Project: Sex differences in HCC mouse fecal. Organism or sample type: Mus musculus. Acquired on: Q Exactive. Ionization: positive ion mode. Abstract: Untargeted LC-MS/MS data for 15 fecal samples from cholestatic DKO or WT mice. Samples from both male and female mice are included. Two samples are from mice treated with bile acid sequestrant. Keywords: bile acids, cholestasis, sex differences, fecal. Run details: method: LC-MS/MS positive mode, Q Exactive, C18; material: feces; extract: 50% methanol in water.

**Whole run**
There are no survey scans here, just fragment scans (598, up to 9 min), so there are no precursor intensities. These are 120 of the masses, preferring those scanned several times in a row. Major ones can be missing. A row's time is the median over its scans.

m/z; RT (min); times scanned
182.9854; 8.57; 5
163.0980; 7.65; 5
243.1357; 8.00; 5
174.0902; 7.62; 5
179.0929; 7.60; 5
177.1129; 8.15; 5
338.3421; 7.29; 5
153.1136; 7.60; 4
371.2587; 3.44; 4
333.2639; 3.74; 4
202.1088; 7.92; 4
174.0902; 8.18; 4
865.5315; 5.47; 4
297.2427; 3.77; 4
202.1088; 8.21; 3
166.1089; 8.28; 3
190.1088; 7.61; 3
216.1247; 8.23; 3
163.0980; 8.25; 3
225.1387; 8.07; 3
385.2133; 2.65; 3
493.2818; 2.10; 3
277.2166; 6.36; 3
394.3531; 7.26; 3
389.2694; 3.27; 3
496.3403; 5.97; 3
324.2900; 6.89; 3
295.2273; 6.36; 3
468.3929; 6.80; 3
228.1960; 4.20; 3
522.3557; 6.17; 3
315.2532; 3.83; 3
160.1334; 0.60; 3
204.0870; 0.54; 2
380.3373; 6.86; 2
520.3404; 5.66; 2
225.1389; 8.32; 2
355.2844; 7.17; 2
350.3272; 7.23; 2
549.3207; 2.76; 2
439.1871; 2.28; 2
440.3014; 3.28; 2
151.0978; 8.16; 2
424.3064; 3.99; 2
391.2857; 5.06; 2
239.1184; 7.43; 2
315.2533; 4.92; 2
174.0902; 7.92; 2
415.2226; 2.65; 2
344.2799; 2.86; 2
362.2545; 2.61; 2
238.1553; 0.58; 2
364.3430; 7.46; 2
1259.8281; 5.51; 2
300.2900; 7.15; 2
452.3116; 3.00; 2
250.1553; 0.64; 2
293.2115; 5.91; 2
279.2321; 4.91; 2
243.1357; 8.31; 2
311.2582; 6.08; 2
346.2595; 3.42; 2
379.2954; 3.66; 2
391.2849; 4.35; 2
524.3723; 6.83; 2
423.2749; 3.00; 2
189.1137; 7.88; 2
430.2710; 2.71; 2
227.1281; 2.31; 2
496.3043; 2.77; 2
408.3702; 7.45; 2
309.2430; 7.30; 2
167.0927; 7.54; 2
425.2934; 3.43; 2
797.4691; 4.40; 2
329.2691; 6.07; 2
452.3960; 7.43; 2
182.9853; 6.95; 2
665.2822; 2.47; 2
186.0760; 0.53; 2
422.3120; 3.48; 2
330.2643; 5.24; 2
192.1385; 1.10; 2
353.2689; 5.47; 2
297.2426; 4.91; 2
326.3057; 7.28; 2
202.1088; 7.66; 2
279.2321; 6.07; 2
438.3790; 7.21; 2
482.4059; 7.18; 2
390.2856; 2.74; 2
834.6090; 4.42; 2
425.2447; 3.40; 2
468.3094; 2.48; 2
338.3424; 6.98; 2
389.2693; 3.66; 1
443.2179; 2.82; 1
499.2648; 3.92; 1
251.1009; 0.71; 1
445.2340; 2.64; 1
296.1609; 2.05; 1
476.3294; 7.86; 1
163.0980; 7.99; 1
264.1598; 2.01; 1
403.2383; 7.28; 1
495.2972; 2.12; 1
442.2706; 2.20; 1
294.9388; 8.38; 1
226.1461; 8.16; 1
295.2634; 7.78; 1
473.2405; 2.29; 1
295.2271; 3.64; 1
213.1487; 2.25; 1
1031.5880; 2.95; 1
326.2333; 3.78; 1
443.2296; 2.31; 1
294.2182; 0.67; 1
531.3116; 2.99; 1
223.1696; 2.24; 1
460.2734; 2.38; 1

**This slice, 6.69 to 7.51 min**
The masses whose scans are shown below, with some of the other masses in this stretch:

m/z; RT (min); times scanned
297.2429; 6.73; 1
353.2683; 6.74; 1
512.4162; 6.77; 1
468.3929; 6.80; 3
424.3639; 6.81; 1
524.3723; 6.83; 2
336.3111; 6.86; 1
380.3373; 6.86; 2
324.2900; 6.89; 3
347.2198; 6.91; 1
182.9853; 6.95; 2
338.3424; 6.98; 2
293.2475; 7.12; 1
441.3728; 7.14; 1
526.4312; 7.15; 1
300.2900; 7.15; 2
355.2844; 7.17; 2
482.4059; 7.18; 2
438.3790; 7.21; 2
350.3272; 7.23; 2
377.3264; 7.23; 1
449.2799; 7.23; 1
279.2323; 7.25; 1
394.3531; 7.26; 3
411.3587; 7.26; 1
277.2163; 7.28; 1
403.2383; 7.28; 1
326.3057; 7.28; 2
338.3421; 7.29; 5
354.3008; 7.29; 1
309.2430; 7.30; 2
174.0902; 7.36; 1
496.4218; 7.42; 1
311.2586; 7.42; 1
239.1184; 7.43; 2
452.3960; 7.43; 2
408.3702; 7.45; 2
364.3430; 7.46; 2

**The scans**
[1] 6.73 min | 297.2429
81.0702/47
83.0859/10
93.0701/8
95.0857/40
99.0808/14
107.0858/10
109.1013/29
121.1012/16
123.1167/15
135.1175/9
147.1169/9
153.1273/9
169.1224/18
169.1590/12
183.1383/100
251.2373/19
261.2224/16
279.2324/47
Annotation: Composition C18H33O3+; not identified further.
Peak formulas, by exact mass: m/z 81.0702 C6H9+; m/z 83.0859 C6H11+; m/z 93.0701 C7H9+; m/z 95.0857 C7H11+; m/z 99.0808 C6H11O+; m/z 107.0858 C8H11+; m/z 109.1013 C8H13+; m/z 121.1012 C9H13+; m/z 123.1167 C9H15+; m/z 135.1175 C10H15+; m/z 147.1169 C11H15+; m/z 153.1273 C10H17O+; m/z 169.1224 C10H17O2+; m/z 169.1590 C11H21O+; m/z 183.1383 C11H19O2+; m/z 251.2373 C17H31O+ loss of CH2O2; m/z 261.2224 C18H29O+ loss of 2 H2O; m/z 279.2324 C18H31O2+ loss of H2O

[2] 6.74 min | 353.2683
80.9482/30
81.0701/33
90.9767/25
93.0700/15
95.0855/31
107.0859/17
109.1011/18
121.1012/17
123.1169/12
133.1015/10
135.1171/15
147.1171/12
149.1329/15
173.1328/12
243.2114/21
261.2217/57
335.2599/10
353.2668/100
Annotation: [M+H]+ of C21H36O4. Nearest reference: MG 18:3; the fit is partial. The chain is known only by its carbons and double bonds. (monoacylglycerol).
Peak formulas, by exact mass: m/z 81.0701 C6H9+; m/z 93.0700 C7H9+; m/z 95.0855 C7H11+; m/z 107.0859 C8H11+; m/z 109.1011 C8H13+; m/z 121.1012 C9H13+; m/z 123.1169 C9H15+; m/z 133.1015 C10H13+; m/z 135.1171 C10H15+; m/z 147.1171 C11H15+; m/z 149.1329 C11H17+; m/z 173.1328 C13H17+; m/z 243.2114 C18H27+; m/z 261.2217 C18H29O+ loss of C3H8O3; m/z 353.2668 C21H37O4+ (precursor)

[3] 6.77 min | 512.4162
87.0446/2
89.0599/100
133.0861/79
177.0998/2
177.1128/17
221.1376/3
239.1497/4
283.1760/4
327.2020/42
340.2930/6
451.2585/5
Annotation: C26H58NO8+; most likely C26H54O8 as [M+NH4]+. No structure assigned. Likely class: Organooxygen compounds.
Peak formulas, by exact mass: m/z 89.0599 C4H9O2+; m/z 133.0861 C6H13O3+; m/z 177.1128 C8H17O4+; m/z 239.1497 C10H23O6+; m/z 283.1760 C12H27O7+; m/z 327.2020 C14H31O8+

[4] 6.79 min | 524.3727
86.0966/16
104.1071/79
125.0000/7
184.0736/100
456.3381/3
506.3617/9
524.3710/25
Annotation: Lipid: LPC 18:0 (C26H54NO7P, [M+H]+).
Peak formulas, by exact mass: m/z 86.0966 C5H12N+; m/z 104.1071 C5H14NO+; m/z 125.0000 C2H6O4P+; m/z 184.0736 C5H15NO4P+; m/z 506.3617 C26H53NO6P+ loss of H2O; m/z 524.3710 C26H55NO7P+ (precursor)

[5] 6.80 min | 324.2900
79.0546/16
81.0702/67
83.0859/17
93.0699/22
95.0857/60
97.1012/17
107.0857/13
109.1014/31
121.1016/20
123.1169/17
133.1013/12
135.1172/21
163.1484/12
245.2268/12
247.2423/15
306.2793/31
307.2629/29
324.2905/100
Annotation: Composition C20H38NO2+; not identified further.
Peak formulas, by exact mass: m/z 79.0546 C6H7+; m/z 81.0702 C6H9+; m/z 83.0859 C6H11+; m/z 93.0699 C7H9+; m/z 95.0857 C7H11+; m/z 97.1012 C7H13+; m/z 107.0857 C8H11+; m/z 109.1014 C8H13+; m/z 121.1016 C9H13+; m/z 123.1169 C9H15+; m/z 133.1013 C10H13+; m/z 135.1172 C10H15+; m/z 163.1484 C12H19+; m/z 245.2268 C18H29+; m/z 247.2423 C18H31+ loss of C2H7NO2; m/z 306.2793 C20H36NO+ loss of H2O; m/z 307.2629 C20H35O2+ loss of NH3; m/z 324.2905 C20H38NO2+ (precursor)

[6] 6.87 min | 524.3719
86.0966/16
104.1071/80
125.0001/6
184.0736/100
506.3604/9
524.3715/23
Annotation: Lipid: LPC 18:0 (C26H54NO7P, [M+H]+).
Peak formulas, by exact mass: m/z 86.0966 C5H12N+; m/z 104.1071 C5H14NO+; m/z 125.0001 C2H6O4P+; m/z 184.0736 C5H15NO4P+; m/z 506.3604 C26H53NO6P+ loss of H2O; m/z 524.3715 C26H55NO7P+ (precursor)

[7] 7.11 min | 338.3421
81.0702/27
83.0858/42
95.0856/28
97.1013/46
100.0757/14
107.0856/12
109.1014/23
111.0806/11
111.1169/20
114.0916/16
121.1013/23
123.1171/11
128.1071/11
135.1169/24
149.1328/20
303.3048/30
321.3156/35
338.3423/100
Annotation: C22H44NO+; most likely C22H43NO as [M+H]+. No structure assigned.
Peak formulas, by exact mass: m/z 81.0702 C6H9+; m/z 83.0858 C6H11+; m/z 95.0856 C7H11+; m/z 97.1013 C7H13+; m/z 100.0757 C5H10NO+; m/z 107.0856 C8H11+; m/z 109.1014 C8H13+; m/z 111.0806 C7H11O+; m/z 111.1169 C8H15+; m/z 114.0916 C6H12NO+; m/z 121.1013 C9H13+; m/z 123.1171 C9H15+; m/z 128.1071 C7H14NO+; m/z 135.1169 C10H15+; m/z 149.1328 C11H17+; m/z 303.3048 C22H39+ loss of H2O + NH3; m/z 321.3156 C22H41O+ loss of NH3; m/z 338.3423 C22H44NO+ (precursor)

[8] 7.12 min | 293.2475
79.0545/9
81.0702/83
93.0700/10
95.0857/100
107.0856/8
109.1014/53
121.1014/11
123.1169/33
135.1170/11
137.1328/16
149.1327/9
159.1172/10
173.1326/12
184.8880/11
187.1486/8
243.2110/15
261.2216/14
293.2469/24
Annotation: C19H33O2+; most likely C19H32O2 as [M+H]+. No structure assigned. Likely class: Fatty Acyls.
Peak formulas, by exact mass: m/z 79.0545 C6H7+; m/z 81.0702 C6H9+; m/z 93.0700 C7H9+; m/z 95.0857 C7H11+; m/z 107.0856 C8H11+; m/z 109.1014 C8H13+; m/z 121.1014 C9H13+; m/z 123.1169 C9H15+; m/z 135.1170 C10H15+; m/z 137.1328 C10H17+; m/z 149.1327 C11H17+; m/z 159.1172 C12H15+; m/z 243.2110 C18H27+; m/z 261.2216 C18H29O+ loss of CH4O; m/z 293.2469 C19H33O2+ (precursor)

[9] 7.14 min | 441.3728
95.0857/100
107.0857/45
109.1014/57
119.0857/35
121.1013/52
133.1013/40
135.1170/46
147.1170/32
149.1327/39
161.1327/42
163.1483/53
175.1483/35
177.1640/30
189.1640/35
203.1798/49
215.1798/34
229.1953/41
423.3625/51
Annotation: Composition C30H49O2+; not identified further. Likely class: Prenol lipids.
Peak formulas, by exact mass: m/z 95.0857 C7H11+; m/z 107.0857 C8H11+; m/z 109.1014 C8H13+; m/z 119.0857 C9H11+; m/z 121.1013 C9H13+; m/z 133.1013 C10H13+; m/z 135.1170 C10H15+; m/z 147.1170 C11H15+; m/z 149.1327 C11H17+; m/z 161.1327 C12H17+; m/z 163.1483 C12H19+; m/z 175.1483 C13H19+; m/z 177.1640 C13H21+; m/z 189.1640 C14H21+; m/z 203.1798 C15H23+; m/z 215.1798 C16H23+; m/z 229.1953 C17H25+; m/z 423.3625 C30H47O+ loss of H2O

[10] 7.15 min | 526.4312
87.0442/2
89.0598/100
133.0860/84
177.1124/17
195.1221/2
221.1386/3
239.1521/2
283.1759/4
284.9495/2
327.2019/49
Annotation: C27H60NO8+; most likely C27H56O8 as [M+NH4]+. No structure assigned.
Possible structures for C27H56O8 [M+NH4]+ (probability): CCCCCCCCCCCCCOCCOCCOCCOCCOCCOCCOCCO, p=19%; CCCCCCCCCCCC(C)OCCOCCOCCOCCOCCOCCOCCO (in silico), p=10%; none of these, p=71%
Peak formulas, by exact mass: m/z 283.1759 C12H27O7+; m/z 327.2019 C14H31O8+

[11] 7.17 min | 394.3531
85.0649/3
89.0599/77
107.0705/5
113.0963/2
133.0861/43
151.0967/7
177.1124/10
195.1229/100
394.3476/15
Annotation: C21H48NO5+; most likely C21H44O5 as [M+NH4]+. No structure assigned. Likely class: Organooxygen compounds.
Possible structures for C21H44O5 [M+NH4]+ (probability): 2-[2-[2-(2-tridecoxyethoxy)ethoxy]ethoxy]ethanol, CCCCCCCCCCCCCOCCOCCOCCOCCO, p=13%; 2-[2-[2-(2-tridecan-7-yloxyethoxy)ethoxy]ethoxy]ethanol, CCCCCCC(CCCCCC)OCCOCCOCCOCCO, p=6%; CCCCCCCCCCCC(C)OCCOCCOCCOCCO (in silico), p=4%; none of these, p=77%
Peak formulas, by exact mass: m/z 107.0705 C4H11O3+; m/z 151.0967 C6H15O4+; m/z 195.1229 C8H19O5+

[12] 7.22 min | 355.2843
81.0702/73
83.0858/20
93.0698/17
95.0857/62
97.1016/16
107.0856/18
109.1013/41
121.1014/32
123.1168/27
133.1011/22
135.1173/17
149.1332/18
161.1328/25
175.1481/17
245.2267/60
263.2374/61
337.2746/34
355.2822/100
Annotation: Lipid MG 18:2 (C21H38O4, [M+H]+), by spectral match.
Peak formulas, by exact mass: m/z 81.0702 C6H9+; m/z 83.0858 C6H11+; m/z 93.0698 C7H9+; m/z 95.0857 C7H11+; m/z 97.1016 C7H13+; m/z 107.0856 C8H11+; m/z 109.1013 C8H13+; m/z 121.1014 C9H13+; m/z 123.1168 C9H15+; m/z 133.1011 C10H13+; m/z 135.1173 C10H15+; m/z 149.1332 C11H17+; m/z 161.1328 C12H17+; m/z 175.1481 C13H19+; m/z 245.2267 C18H29+; m/z 263.2374 C18H31O+ loss of C3H8O3; m/z 337.2746 C21H37O3+ loss of H2O; m/z 355.2822 C21H39O4+ (precursor)

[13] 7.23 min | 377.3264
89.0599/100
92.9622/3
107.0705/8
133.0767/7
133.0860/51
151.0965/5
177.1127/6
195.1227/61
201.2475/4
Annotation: Appears at about the same time as scan 11, and together they fit one molecule, C21H44O5, as [M+NH4]+ there and [M+H]+ here. That would make the ion C21H45O5+.
Possible structures for C21H44O5 [M+H]+ (probability): 2-[2-[2-(2-tridecoxyethoxy)ethoxy]ethoxy]ethanol, CCCCCCCCCCCCCOCCOCCOCCOCCO, p=46%; 2-[2-[2-[2-(11-methyldodecoxy)ethoxy]ethoxy]ethoxy]ethanol, CC(C)CCCCCCCCCCOCCOCCOCCOCCO, p=3%; none of these, p=51%
Peak formulas, by exact mass: m/z 107.0705 C4H11O3+; m/z 151.0965 C6H15O4+; m/z 195.1227 C8H19O5+

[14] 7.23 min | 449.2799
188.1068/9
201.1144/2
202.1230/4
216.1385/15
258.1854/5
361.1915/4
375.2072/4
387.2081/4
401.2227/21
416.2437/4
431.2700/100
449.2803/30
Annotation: Composition C28H37N2O3+; not identified further.
Peak formulas, by exact mass: m/z 188.1068 C12H14NO+; m/z 202.1230 C13H16NO+; m/z 216.1385 C14H18NO+; m/z 258.1854 C17H24NO+; m/z 401.2227 C26H29N2O2+; m/z 431.2700 C28H35N2O2+ loss of H2O; m/z 449.2803 C28H37N2O3+ (precursor)

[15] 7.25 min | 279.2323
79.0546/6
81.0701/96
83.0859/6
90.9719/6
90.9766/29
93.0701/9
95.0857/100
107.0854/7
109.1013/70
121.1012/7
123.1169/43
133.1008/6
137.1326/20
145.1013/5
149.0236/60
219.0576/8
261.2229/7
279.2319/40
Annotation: Composition C18H31O2+; not identified further. Likely class: Fatty Acyls.
Peak formulas, by exact mass: m/z 79.0546 C6H7+; m/z 81.0701 C6H9+; m/z 83.0859 C6H11+; m/z 93.0701 C7H9+; m/z 95.0857 C7H11+; m/z 107.0854 C8H11+; m/z 109.1013 C8H13+; m/z 121.1012 C9H13+; m/z 123.1169 C9H15+; m/z 133.1008 C10H13+; m/z 137.1326 C10H17+; m/z 145.1013 C11H13+; m/z 279.2319 C18H31O2+ (precursor)

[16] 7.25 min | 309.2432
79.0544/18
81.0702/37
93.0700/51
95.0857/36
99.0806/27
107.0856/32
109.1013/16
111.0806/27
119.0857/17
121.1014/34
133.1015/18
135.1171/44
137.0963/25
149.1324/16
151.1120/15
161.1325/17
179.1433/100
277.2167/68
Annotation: Composition C19H33O3+; not identified further. Likely class: Fatty Acyls.
Peak formulas, by exact mass: m/z 79.0544 C6H7+; m/z 81.0702 C6H9+; m/z 93.0700 C7H9+; m/z 95.0857 C7H11+; m/z 99.0806 C6H11O+; m/z 107.0856 C8H11+; m/z 109.1013 C8H13+; m/z 111.0806 C7H11O+; m/z 119.0857 C9H11+; m/z 121.1014 C9H13+; m/z 133.1015 C10H13+; m/z 135.1171 C10H15+; m/z 137.0963 C9H13O+; m/z 149.1324 C11H17+; m/z 151.1120 C10H15O+; m/z 161.1325 C12H17+; m/z 179.1433 C12H19O+; m/z 277.2167 C18H29O2+ loss of CH4O

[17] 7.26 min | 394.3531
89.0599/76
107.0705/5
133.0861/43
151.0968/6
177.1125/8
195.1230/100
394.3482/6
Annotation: C21H48NO5+; most likely C21H44O5 as [M+NH4]+. No structure assigned. Likely class: Organooxygen compounds.
Possible structures for C21H44O5 [M+NH4]+ (probability): 2-[2-[2-(2-tridecoxyethoxy)ethoxy]ethoxy]ethanol, CCCCCCCCCCCCCOCCOCCOCCOCCO, p=13%; 2-[2-[2-(2-tridecan-7-yloxyethoxy)ethoxy]ethoxy]ethanol, CCCCCCC(CCCCCC)OCCOCCOCCOCCO, p=6%; CCCCCCCCCCCC(C)OCCOCCOCCOCCO (in silico), p=4%; none of these, p=77%
Peak formulas, by exact mass: m/z 107.0705 C4H11O3+; m/z 151.0968 C6H15O4+; m/z 195.1230 C8H19O5+

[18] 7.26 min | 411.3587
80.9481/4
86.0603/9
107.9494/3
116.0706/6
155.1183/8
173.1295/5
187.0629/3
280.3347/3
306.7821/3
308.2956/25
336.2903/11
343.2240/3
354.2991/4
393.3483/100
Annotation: Composition C24H47N2O3+; not identified further. Likely class: Carboxylic acids and derivatives.
Peak formulas, by exact mass: m/z 86.0603 C4H8NO+; m/z 116.0706 C5H10NO2+; m/z 155.1183 C8H15N2O+; m/z 173.1295 C8H17N2O2+; m/z 308.2956 C20H38NO+; m/z 336.2903 C21H38NO2+ loss of C3H9NO; m/z 393.3483 C24H45N2O2+ loss of H2O

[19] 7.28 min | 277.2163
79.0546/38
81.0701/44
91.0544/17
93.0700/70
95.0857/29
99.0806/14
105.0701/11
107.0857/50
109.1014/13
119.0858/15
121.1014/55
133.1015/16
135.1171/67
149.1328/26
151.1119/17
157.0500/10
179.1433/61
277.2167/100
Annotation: Composition C18H29O2+; not identified further.
Peak formulas, by exact mass: m/z 79.0546 C6H7+; m/z 81.0701 C6H9+; m/z 91.0544 C7H7+; m/z 93.0700 C7H9+; m/z 95.0857 C7H11+; m/z 99.0806 C6H11O+; m/z 105.0701 C8H9+; m/z 107.0857 C8H11+; m/z 109.1014 C8H13+; m/z 119.0858 C9H11+; m/z 121.1014 C9H13+; m/z 133.1015 C10H13+; m/z 135.1171 C10H15+; m/z 149.1328 C11H17+; m/z 151.1119 C10H15O+; m/z 179.1433 C12H19O+ loss of C6H10O; m/z 277.2167 C18H29O2+ (precursor)

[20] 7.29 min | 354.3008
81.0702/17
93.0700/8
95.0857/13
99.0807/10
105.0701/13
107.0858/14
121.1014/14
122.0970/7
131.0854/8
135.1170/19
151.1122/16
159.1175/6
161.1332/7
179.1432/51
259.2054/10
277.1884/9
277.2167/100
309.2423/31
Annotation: Composition C21H40NO3+; not identified further.
Peak formulas, by exact mass: m/z 81.0702 C6H9+; m/z 93.0700 C7H9+; m/z 95.0857 C7H11+; m/z 99.0807 C6H11O+; m/z 105.0701 C8H9+; m/z 107.0858 C8H11+; m/z 121.1014 C9H13+; m/z 122.0970 C8H12N+; m/z 131.0854 C10H11+; m/z 135.1170 C10H15+; m/z 151.1122 C10H15O+; m/z 159.1175 C12H15+; m/z 161.1332 C12H17+; m/z 179.1432 C12H19O+; m/z 259.2054 C18H27O+; m/z 277.2167 C18H29O2+; m/z 309.2423 C19H33O3+ loss of C2H7N

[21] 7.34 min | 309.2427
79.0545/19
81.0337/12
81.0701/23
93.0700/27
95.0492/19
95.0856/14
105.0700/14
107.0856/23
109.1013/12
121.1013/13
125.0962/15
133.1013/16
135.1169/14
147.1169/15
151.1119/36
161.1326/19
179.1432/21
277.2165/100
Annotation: Composition C19H33O3+; not identified further. Likely class: Fatty Acyls.
Peak formulas, by exact mass: m/z 79.0545 C6H7+; m/z 81.0337 C5H5O+; m/z 81.0701 C6H9+; m/z 93.0700 C7H9+; m/z 95.0492 C6H7O+; m/z 95.0856 C7H11+; m/z 105.0700 C8H9+; m/z 107.0856 C8H11+; m/z 109.1013 C8H13+; m/z 121.1013 C9H13+; m/z 125.0962 C8H13O+; m/z 133.1013 C10H13+; m/z 135.1169 C10H15+; m/z 147.1169 C11H15+; m/z 151.1119 C10H15O+; m/z 161.1326 C12H17+; m/z 179.1432 C12H19O+; m/z 277.2165 C18H29O2+ loss of CH4O

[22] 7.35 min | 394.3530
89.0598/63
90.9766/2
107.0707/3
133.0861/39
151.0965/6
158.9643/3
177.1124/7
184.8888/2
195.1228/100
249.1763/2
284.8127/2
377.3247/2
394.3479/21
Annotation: C21H48NO5+; most likely C21H44O5 as [M+NH4]+. No structure assigned. Likely class: Organooxygen compounds.
Possible structures for C21H44O5 [M+NH4]+ (probability): 2-[2-[2-(2-tridecoxyethoxy)ethoxy]ethoxy]ethanol, CCCCCCCCCCCCCOCCOCCOCCOCCO, p=13%; 2-[2-[2-(2-tridecan-7-yloxyethoxy)ethoxy]ethoxy]ethanol, CCCCCCC(CCCCCC)OCCOCCOCCOCCO, p=6%; CCCCCCCCCCCC(C)OCCOCCOCCOCCO (in silico), p=4%; none of these, p=77%
Peak formulas, by exact mass: m/z 151.0965 C6H15O4+; m/z 195.1228 C8H19O5+

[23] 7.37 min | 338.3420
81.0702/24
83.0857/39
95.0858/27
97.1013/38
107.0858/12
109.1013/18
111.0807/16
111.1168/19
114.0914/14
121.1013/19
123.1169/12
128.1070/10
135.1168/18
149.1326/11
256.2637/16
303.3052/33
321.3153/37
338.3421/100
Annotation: C22H44NO+; most likely C22H43NO as [M+H]+. No structure assigned. Likely class: Fatty Acyls.
Peak formulas, by exact mass: m/z 81.0702 C6H9+; m/z 83.0857 C6H11+; m/z 95.0858 C7H11+; m/z 97.1013 C7H13+; m/z 107.0858 C8H11+; m/z 109.1013 C8H13+; m/z 111.0807 C7H11O+; m/z 111.1168 C8H15+; m/z 114.0914 C6H12NO+; m/z 121.1013 C9H13+; m/z 123.1169 C9H15+; m/z 128.1070 C7H14NO+; m/z 135.1168 C10H15+; m/z 149.1326 C11H17+; m/z 256.2637 C16H34NO+ loss of C6H10; m/z 303.3052 C22H39+ loss of H2O + NH3; m/z 321.3153 C22H41O+ loss of NH3; m/z 338.3421 C22H44NO+ (precursor)

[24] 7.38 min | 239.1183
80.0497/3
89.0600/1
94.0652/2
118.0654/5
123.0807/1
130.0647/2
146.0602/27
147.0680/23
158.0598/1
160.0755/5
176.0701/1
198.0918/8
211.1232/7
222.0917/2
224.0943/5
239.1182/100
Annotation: Composition C15H15N2O+; not identified further.
Peak formulas, by exact mass: m/z 80.0497 C5H6N+; m/z 94.0652 C6H8N+; m/z 118.0654 C8H8N+; m/z 123.0807 C8H11O+; m/z 130.0647 C9H8N+; m/z 146.0602 C9H8NO+ loss of C6H7N; m/z 147.0680 C9H9NO+•; m/z 158.0598 C10H8NO+ loss of C5H7N; m/z 160.0755 C10H10NO+ loss of C5H5N; m/z 198.0918 C13H12NO+ loss of C2H3N; m/z 211.1232 C14H15N2+ loss of CO; m/z 222.0917 C15H12NO+ loss of NH3; m/z 224.0943 C14H12N2O+•; m/z 239.1182 C15H15N2O+ (precursor)

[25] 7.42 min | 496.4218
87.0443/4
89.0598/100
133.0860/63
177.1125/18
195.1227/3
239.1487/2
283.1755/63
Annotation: C26H58NO7+; most likely C26H54O7 as [M+NH4]+. No structure assigned. Likely class: Organooxygen compounds.
Peak formulas, by exact mass: m/z 283.1755 C12H27O7+

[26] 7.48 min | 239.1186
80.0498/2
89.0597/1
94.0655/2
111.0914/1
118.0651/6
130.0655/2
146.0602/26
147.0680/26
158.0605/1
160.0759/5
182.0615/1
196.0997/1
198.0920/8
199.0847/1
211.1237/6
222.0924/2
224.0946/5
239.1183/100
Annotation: Composition C15H15N2O+; not identified further.
Peak formulas, by exact mass: m/z 80.0498 C5H6N+; m/z 94.0655 C6H8N+; m/z 118.0651 C8H8N+; m/z 130.0655 C9H8N+; m/z 146.0602 C9H8NO+ loss of C6H7N; m/z 147.0680 C9H9NO+•; m/z 158.0605 C10H8NO+ loss of C5H7N; m/z 160.0759 C10H10NO+ loss of C5H5N; m/z 198.0920 C13H12NO+ loss of C2H3N; m/z 211.1237 C14H15N2+ loss of CO; m/z 222.0924 C15H12NO+ loss of NH3; m/z 224.0946 C14H12N2O+•; m/z 239.1183 C15H15N2O+ (precursor)

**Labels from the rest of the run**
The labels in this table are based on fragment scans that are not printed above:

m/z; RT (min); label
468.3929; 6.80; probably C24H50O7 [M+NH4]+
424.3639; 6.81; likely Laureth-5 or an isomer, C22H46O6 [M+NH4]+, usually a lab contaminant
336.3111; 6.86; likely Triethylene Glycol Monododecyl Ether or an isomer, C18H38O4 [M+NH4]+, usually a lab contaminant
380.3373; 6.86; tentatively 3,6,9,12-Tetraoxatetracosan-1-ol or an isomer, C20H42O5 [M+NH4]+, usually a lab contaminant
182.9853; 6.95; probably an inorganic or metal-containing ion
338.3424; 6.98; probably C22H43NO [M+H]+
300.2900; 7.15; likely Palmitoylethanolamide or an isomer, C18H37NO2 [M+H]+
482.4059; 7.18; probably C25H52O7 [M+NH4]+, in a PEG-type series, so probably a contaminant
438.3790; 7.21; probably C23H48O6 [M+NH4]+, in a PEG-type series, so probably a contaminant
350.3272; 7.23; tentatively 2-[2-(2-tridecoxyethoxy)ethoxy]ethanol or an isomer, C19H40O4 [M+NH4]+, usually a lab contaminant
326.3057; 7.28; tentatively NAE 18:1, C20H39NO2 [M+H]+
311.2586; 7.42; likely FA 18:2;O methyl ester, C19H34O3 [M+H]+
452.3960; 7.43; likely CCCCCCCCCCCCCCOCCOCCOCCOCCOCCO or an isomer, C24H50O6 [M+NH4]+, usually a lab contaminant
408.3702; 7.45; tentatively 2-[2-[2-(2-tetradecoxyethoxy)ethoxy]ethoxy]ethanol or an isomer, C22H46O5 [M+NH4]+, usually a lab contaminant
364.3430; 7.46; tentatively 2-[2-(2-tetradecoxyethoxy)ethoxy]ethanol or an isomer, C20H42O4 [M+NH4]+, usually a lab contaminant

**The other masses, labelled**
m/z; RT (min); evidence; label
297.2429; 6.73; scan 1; C18H33O3+
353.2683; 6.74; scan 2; tentatively MG 18:3 or an isomer, C21H36O4 [M+H]+
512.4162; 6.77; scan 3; probably C26H54O8 [M+NH4]+
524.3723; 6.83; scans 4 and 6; LPC 18:0, C26H54NO7P [M+H]+
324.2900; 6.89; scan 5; C20H38NO2+
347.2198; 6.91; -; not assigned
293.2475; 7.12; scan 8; probably C19H32O2 [M+H]+
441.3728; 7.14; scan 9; C30H49O2+
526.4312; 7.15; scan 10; probably C27H56O8 [M+NH4]+, in a PEG-type series, so probably a contaminant
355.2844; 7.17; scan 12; putatively MG 18:2, C21H38O4 [M+H]+
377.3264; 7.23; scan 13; probably C21H44O5 [M+H]+
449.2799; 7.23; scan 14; C28H37N2O3+
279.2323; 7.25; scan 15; C18H31O2+
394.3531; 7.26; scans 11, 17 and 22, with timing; probably [M+NH4]+ of the molecule that gives 377.3264 (C21H44O5)
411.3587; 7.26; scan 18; C24H47N2O3+
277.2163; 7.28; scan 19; C18H29O2+
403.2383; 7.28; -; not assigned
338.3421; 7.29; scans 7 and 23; probably C22H43NO [M+H]+
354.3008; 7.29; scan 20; C21H40NO3+
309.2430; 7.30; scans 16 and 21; C19H33O3+
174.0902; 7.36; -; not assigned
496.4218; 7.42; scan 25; probably C26H54O7 [M+NH4]+
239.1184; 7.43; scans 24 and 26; C15H15N2O+

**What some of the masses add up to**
- At 7.23 min, 2 masses probably come from one molecule, C21H44O5: 377.3264 [M+H]+ and 394.3531 [M+NH4]+.